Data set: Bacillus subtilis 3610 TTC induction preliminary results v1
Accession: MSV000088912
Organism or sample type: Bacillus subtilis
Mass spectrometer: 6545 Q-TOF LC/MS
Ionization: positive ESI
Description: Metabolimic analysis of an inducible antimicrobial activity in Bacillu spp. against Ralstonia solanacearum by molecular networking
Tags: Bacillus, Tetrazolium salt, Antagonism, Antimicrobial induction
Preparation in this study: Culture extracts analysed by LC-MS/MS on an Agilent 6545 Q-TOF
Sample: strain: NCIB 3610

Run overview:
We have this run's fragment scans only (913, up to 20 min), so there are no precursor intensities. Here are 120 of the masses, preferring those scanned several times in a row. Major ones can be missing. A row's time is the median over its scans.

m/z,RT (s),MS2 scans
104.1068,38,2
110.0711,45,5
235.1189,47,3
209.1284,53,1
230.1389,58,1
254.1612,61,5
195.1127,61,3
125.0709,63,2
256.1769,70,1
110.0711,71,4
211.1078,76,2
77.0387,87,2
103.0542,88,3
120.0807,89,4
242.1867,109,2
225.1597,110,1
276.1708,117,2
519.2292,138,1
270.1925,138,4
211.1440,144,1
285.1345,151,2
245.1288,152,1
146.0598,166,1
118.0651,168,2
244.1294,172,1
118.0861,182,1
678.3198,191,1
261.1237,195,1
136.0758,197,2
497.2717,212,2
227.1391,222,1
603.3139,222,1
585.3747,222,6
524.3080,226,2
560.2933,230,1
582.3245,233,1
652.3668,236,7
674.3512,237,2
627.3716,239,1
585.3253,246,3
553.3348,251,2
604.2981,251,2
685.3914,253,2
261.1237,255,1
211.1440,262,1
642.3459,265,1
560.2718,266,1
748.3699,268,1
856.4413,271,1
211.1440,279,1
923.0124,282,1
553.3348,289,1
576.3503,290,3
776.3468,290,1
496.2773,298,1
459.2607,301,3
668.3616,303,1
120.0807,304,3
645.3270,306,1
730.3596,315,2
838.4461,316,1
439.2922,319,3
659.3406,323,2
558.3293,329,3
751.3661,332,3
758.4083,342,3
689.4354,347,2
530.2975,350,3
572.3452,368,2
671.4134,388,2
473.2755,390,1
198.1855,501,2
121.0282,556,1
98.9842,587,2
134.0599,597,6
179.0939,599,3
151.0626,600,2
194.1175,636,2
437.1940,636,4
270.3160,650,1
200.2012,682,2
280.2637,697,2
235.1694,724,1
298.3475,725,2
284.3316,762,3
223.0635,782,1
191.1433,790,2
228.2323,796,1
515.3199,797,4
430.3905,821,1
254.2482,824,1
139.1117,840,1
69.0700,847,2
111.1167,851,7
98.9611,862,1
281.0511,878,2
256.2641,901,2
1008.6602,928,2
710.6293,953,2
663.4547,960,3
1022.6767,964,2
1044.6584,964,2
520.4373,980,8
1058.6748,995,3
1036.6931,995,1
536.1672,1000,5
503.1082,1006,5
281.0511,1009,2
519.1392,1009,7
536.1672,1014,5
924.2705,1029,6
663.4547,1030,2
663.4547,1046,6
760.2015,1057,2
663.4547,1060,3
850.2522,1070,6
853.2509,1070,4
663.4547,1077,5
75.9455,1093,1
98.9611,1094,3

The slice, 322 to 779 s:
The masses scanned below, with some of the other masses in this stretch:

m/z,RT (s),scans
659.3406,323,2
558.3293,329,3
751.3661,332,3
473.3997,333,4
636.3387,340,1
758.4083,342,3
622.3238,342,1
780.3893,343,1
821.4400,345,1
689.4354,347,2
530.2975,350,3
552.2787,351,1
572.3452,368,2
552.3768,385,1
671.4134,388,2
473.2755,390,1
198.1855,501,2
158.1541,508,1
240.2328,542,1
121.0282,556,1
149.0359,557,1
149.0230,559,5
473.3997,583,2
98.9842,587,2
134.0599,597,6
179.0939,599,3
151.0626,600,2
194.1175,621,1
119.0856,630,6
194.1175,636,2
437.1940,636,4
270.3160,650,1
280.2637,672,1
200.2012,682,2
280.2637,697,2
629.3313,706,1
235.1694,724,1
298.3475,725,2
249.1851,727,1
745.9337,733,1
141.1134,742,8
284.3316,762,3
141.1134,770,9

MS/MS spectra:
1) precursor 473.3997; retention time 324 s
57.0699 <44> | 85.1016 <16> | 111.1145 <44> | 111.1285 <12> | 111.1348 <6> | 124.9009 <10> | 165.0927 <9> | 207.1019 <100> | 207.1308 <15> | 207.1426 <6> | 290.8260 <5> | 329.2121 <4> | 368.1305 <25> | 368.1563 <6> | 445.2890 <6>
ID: [M+H]+ of C31H52O3: alpha-TOCHOPHERYL ACETATE, CC(=O)Oc1c(C)c(C)c2c(c1C)CCC(C)(CCCC(C)CCCC(C)CCCC(C)C)O2, or an isomer much like it. Class: Prenol lipids.
Possible structures for C31H52O3 [M+H]+ (probability): alpha-TOCHOPHERYL ACETATE, CC(=O)Oc1c(C)c(C)c2c(c1C)CCC(C)(CCCC(C)CCCC(C)CCCC(C)C)O2 0.44; CC(=O)Oc1c(C)c(C)c2c(c1C)CCC(C)(CCCCC(C)CCCC(C)CCC(C)C)O2 0.05; not listed 0.51
Peak assignments: 57.0699 C4H9+; 85.1016 C6H13+; 207.1019 C12H15O3+

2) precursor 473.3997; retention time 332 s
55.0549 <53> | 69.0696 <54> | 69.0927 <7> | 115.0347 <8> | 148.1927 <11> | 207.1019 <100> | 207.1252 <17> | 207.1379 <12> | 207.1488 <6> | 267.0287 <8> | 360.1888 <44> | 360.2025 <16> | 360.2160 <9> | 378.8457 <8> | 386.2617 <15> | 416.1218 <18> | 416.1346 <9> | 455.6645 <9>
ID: [M+H]+ of C31H52O3; a weak lead is alpha-TOCHOPHERYL ACETATE, CC(=O)Oc1c(C)c(C)c2c(c1C)CCC(C)(CCCC(C)CCCC(C)CCCC(C)C)O2 or something close to it. Class: Prenol lipids.
Peak assignments: 55.0549 C4H7+; 69.0696 C5H9+; 207.1019 C12H15O3+; 207.1379 C13H19O2+

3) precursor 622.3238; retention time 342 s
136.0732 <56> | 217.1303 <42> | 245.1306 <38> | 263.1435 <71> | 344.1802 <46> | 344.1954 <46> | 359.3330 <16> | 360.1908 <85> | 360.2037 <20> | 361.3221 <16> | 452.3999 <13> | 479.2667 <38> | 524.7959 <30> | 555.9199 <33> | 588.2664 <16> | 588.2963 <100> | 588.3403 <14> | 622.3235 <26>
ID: Tentative composition C33H44N5O7+.
Possible structures for C33H43N5O7 [M+H]+ (probability): CC(C)C(NC(=O)C(N)Cc1ccc(O)cc1)C(=O)N1CCCC1C(=O)NC(Cc1ccccc1)C(=O)N1CCCC1C(=O)O 0.30; not listed 0.70
Peak assignments: 217.1303 C8H17N4O3+; 263.1435 C19H19O+; 344.1802 C15H26N3O6+; 344.1954 C19H26N3O3+; 360.1908 C19H26N3O4+; 360.2037 C18H26N5O3+; 588.2963 C33H40N4O6+•; 622.3235 C33H44N5O7+ (precursor)

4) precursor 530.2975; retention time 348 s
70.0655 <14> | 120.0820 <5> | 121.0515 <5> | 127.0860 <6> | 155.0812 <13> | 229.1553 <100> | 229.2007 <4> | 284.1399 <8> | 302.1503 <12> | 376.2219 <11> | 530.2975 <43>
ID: C27H40N5O6+; most likely C27H39N5O6 as [M+H]+. No structure assigned. Class: Polypeptides.
Possible structures for C27H39N5O6 [M+H]+ (probability): CCC(C)C(NC(=O)C1CCCN1C(=O)C(Cc1ccccc1)NC(=O)C1CCCN1C(=O)CN)C(=O)O 0.49; CC(C)CC(NC(=O)C1CCCN1C(=O)C(Cc1ccccc1)NC(=O)C1CCCN1C(=O)CN)C(=O)O 0.21; not listed 0.30
Peak assignments: 70.0655 C4H8N+; 121.0515 C5H5N4+; 127.0860 C6H11N2O+; 155.0812 C7H11N2O2+; 229.1553 C11H21N2O3+; 229.2007 C11H25N4O+; 284.1399 C16H18N3O2+; 302.1503 C16H20N3O3+; 376.2219 C20H30N3O4+; 530.2975 C27H40N5O6+ (precursor)

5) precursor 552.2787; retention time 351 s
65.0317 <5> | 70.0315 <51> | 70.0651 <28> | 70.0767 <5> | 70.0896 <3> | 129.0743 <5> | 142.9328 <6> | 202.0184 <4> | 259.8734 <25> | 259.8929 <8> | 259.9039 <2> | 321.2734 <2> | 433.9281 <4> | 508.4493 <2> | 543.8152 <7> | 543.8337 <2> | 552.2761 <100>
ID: Elutes with scan 4, and together they fit one molecule, C27H39N5O6, as [M+H]+ there and [M+Na]+ here. The ion is then C27H39N5NaO6+.

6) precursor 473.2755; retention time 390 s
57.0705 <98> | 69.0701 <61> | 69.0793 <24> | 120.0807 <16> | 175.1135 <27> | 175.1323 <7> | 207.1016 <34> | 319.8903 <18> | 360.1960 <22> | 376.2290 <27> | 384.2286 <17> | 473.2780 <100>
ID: No annotation.

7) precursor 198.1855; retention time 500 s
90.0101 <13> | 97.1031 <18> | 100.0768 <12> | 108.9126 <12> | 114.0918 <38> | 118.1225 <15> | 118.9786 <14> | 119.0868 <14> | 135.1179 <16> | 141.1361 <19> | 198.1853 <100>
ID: C12H24NO+; most likely C12H23NO as [M+H]+. No structure assigned.

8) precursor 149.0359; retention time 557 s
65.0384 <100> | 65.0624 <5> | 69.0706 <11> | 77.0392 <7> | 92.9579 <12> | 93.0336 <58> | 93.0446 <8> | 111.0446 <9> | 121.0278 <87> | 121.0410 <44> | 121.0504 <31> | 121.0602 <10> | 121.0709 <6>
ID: Neutral losses: CO to 121.0410, HPO3 to 69.0706.

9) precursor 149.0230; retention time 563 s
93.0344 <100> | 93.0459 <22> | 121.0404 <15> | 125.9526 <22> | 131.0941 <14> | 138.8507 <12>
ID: Ion formula C8H5O3+; adduct and structure open.
Peak assignments: 93.0344 C6H5O+

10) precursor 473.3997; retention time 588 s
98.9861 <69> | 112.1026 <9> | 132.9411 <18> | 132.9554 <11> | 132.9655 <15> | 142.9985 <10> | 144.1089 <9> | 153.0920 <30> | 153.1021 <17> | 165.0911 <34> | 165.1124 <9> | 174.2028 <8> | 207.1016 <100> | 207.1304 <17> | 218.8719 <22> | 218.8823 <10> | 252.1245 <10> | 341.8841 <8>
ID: [M+H]+ of C31H52O3; a weak lead is alpha-TOCHOPHERYL ACETATE, CC(=O)Oc1c(C)c(C)c2c(c1C)CCC(C)(CCCC(C)CCCC(C)CCCC(C)C)O2 or something close to it. Some main peaks are unassigned, so the spectrum may be mixed.

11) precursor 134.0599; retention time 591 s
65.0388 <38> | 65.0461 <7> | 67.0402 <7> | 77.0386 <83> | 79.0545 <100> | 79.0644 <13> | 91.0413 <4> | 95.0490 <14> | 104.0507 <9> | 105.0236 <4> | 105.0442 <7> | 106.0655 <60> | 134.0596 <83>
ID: Ion formula C8H8NO+; adduct and structure open.
Peak assignments: 65.0388 C5H5+; 77.0386 C6H5+; 79.0545 C6H7+; 95.0490 C6H7O+; 106.0655 C7H8N+; 134.0596 C8H8NO+ (precursor)

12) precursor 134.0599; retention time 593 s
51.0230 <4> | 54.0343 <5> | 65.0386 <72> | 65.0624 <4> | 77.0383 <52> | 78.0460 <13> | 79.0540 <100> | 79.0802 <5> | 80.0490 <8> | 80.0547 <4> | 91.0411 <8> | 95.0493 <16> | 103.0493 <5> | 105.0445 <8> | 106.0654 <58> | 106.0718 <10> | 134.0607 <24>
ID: Ion formula C8H8NO+; adduct and structure open.
Peak assignments: 51.0230 C4H3+; 54.0343 C3H4N+; 65.0386 C5H5+; 77.0383 C6H5+; 78.0460 C6H6+•; 79.0540 C6H7+; 80.0490 C5H6N+; 95.0493 C6H7O+; 106.0654 C7H8N+; 134.0607 C8H8NO+ (precursor)

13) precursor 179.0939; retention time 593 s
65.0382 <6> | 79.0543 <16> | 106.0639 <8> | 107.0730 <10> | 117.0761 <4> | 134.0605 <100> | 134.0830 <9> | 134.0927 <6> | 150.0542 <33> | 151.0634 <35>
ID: Neutral losses: C2H4 to 151.0634.

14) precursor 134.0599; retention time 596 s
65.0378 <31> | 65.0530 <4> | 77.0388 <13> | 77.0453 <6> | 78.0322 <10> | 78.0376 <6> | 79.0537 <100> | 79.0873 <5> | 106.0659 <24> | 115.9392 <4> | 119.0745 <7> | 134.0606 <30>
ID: Ion formula C8H8NO+; adduct and structure open.
Peak assignments: 65.0378 C5H5+; 77.0388 C6H5+; 79.0537 C6H7+; 106.0659 C7H8N+; 134.0606 C8H8NO+ (precursor)

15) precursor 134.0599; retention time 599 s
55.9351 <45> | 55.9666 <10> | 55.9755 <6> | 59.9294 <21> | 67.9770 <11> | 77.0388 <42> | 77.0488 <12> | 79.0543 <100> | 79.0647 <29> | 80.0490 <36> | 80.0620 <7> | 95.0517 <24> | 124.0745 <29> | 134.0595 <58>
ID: Ion formula C8H8NO+; adduct and structure open. Possibly formed in the source.
Peak assignments: 77.0388 C6H5+; 79.0543 C6H7+; 80.0490 C5H6N+; 134.0595 C8H8NO+ (precursor)

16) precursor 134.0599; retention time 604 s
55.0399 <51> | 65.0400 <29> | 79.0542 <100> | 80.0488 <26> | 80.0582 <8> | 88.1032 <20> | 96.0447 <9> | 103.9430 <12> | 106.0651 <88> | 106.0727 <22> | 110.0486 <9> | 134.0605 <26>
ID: Ion formula C8H8NO+; adduct and structure open. Possibly formed in the source.
Peak assignments: 79.0542 C6H7+; 80.0488 C5H6N+; 96.0447 C5H6NO+; 106.0651 C7H8N+; 134.0605 C8H8NO+ (precursor)

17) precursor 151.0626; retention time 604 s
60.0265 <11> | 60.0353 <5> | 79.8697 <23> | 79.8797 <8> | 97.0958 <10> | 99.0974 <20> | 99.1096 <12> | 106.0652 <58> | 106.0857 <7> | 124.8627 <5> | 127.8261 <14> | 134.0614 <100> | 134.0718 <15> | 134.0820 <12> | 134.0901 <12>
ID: Unknown.

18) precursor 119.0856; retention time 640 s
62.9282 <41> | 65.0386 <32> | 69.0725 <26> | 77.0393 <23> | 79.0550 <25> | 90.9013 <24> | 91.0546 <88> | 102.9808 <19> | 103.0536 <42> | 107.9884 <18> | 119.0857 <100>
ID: Ion formula C9H11+; adduct and structure open.
Peak assignments: 65.0386 C5H5+; 77.0393 C6H5+; 79.0550 C6H7+; 91.0546 C7H7+; 103.0536 C8H7+; 119.0857 C9H11+ (precursor)

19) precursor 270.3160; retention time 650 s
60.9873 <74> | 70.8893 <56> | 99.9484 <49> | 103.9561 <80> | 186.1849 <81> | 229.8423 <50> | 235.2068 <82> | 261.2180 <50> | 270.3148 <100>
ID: Tentative composition C18H40N+. Some main peaks are unassigned, so the spectrum may be mixed.

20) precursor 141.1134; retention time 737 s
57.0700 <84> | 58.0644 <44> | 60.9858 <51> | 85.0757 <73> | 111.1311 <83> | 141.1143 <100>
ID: C6H13N4+; most likely C6H12N4 as [M+H]+. No structure assigned.
Possible structures for C6H12N4 [M+H]+ (probability): Methenamine, C1N2CN3CN1CN(C2)C3 0.32; not listed 0.68
Peak assignments: 57.0700 C4H9+; 58.0644 C3H8N+; 85.0757 C4H9N2+; 141.1143 C6H13N4+ (precursor)

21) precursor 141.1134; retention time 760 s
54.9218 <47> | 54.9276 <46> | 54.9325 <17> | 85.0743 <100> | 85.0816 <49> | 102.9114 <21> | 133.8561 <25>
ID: Ion formula C6H13N4+; adduct and structure open. Some main peaks are unassigned, so the spectrum may be mixed.

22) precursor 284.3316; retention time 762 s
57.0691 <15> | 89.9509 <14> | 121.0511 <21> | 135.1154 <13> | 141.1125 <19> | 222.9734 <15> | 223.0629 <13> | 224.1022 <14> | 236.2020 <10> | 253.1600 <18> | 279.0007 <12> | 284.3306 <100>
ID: Ion formula C19H42N+; adduct and structure open. A better scan would help confirm this.

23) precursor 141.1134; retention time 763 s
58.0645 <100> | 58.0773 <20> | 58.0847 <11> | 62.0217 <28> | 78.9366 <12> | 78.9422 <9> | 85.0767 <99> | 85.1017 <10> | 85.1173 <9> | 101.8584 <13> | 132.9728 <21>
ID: [M+H]+ of C6H12N4; best candidate, uncertain: Methenamine, C1N2CN3CN1CN(C2)C3.
Possible structures for C6H12N4 [M+H]+ (probability): Methenamine, C1N2CN3CN1CN(C2)C3 0.64; not listed 0.36
Peak assignments: 58.0645 C3H8N+; 85.0767 C4H9N2+

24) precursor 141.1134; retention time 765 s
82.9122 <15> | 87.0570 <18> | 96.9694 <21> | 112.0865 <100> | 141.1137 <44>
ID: C6H13N4+; most likely C6H12N4 as [M+H]+. No structure assigned.
Possible structures for C6H12N4 [M+H]+ (probability): Methenamine, C1N2CN3CN1CN(C2)C3 0.32; not listed 0.68
Peak assignments: 112.0865 C5H10N3+; 141.1137 C6H13N4+ (precursor)

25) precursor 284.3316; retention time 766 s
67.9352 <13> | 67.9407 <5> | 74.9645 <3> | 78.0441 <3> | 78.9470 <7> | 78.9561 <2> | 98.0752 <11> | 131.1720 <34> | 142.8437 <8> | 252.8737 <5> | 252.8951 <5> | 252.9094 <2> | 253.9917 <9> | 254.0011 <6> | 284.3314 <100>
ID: Ion formula C19H42N+; adduct and structure open. A better scan would help confirm this.

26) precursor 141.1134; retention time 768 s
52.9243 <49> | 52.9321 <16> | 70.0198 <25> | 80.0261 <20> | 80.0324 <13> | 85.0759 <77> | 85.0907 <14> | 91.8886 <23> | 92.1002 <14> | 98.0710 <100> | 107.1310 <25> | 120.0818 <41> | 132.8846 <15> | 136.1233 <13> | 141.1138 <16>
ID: [M+H]+ of C6H12N4, probably Methenamine, C1N2CN3CN1CN(C2)C3. Some main peaks are unassigned, so the spectrum may be mixed.

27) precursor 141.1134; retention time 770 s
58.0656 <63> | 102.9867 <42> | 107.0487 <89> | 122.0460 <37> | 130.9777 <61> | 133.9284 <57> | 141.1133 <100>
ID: C6H13N4+; most likely C6H12N4 as [M+H]+. No structure assigned. Some main peaks are unassigned, so the spectrum may be mixed.

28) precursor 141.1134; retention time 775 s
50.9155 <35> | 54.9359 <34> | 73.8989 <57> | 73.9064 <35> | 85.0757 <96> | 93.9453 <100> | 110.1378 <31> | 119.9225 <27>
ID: Ion formula C6H13N4+; adduct and structure open. Some main peaks are unassigned, so the spectrum may be mixed.

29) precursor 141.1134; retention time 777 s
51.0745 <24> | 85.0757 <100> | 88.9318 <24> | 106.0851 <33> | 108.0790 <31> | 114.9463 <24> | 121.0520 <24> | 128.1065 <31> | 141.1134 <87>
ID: [M+H]+ of C6H12N4; best candidate, uncertain: Methenamine, C1N2CN3CN1CN(C2)C3.

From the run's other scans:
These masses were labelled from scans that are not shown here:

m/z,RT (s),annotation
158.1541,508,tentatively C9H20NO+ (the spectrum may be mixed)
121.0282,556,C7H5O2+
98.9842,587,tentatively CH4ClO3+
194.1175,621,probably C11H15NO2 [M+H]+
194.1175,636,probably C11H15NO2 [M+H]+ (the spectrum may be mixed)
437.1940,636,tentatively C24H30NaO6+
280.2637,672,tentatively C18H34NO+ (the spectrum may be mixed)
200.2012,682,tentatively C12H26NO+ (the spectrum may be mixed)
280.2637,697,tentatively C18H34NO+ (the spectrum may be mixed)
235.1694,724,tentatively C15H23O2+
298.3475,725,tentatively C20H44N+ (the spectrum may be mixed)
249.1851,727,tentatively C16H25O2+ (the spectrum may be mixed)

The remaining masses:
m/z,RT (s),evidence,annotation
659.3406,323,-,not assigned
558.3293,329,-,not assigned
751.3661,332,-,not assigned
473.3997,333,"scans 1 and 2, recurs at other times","alpha-TOCHOPHERYL ACETATE or an isomer, C31H52O3 [M+H]+ (perhaps background, or a peak's tail)"
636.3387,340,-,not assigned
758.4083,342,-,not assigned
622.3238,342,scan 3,tentatively C33H44N5O7+
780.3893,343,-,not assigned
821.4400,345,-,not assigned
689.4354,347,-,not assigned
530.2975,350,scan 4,probably C27H39N5O6 [M+H]+
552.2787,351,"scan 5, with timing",probably [M+Na]+ of the molecule that gives 530.2975 (C27H39N5O6)
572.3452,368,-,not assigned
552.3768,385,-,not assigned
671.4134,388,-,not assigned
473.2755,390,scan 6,not assigned
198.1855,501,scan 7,probably C12H23NO [M+H]+
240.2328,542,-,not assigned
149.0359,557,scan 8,not assigned
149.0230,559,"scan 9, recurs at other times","C8H5O3+ (perhaps background, or a peak's tail)"
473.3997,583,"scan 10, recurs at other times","tentatively alpha-TOCHOPHERYL ACETATE or an isomer, C31H52O3 [M+H]+ (the spectrum may be mixed) (perhaps background, or a peak's tail)"
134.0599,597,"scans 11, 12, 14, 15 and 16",C8H8NO+
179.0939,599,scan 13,not assigned
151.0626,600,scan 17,not assigned
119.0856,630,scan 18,C9H11+
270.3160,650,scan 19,tentatively C18H40N+ (the spectrum may be mixed)
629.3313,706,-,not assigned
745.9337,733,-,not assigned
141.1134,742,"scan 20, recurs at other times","probably C6H12N4 [M+H]+ (perhaps background, or a peak's tail)"
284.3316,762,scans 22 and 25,probably C19H42N+
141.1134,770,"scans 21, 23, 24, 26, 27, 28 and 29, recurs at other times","likely Methenamine, C6H12N4 [M+H]+ (the spectrum may be mixed), usually a lab contaminant (perhaps background, or a peak's tail)"

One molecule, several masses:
- At 350 s, 2 masses probably come from one molecule, C27H39N5O6: 530.2975 [M+H]+ and 552.2787 [M+Na]+.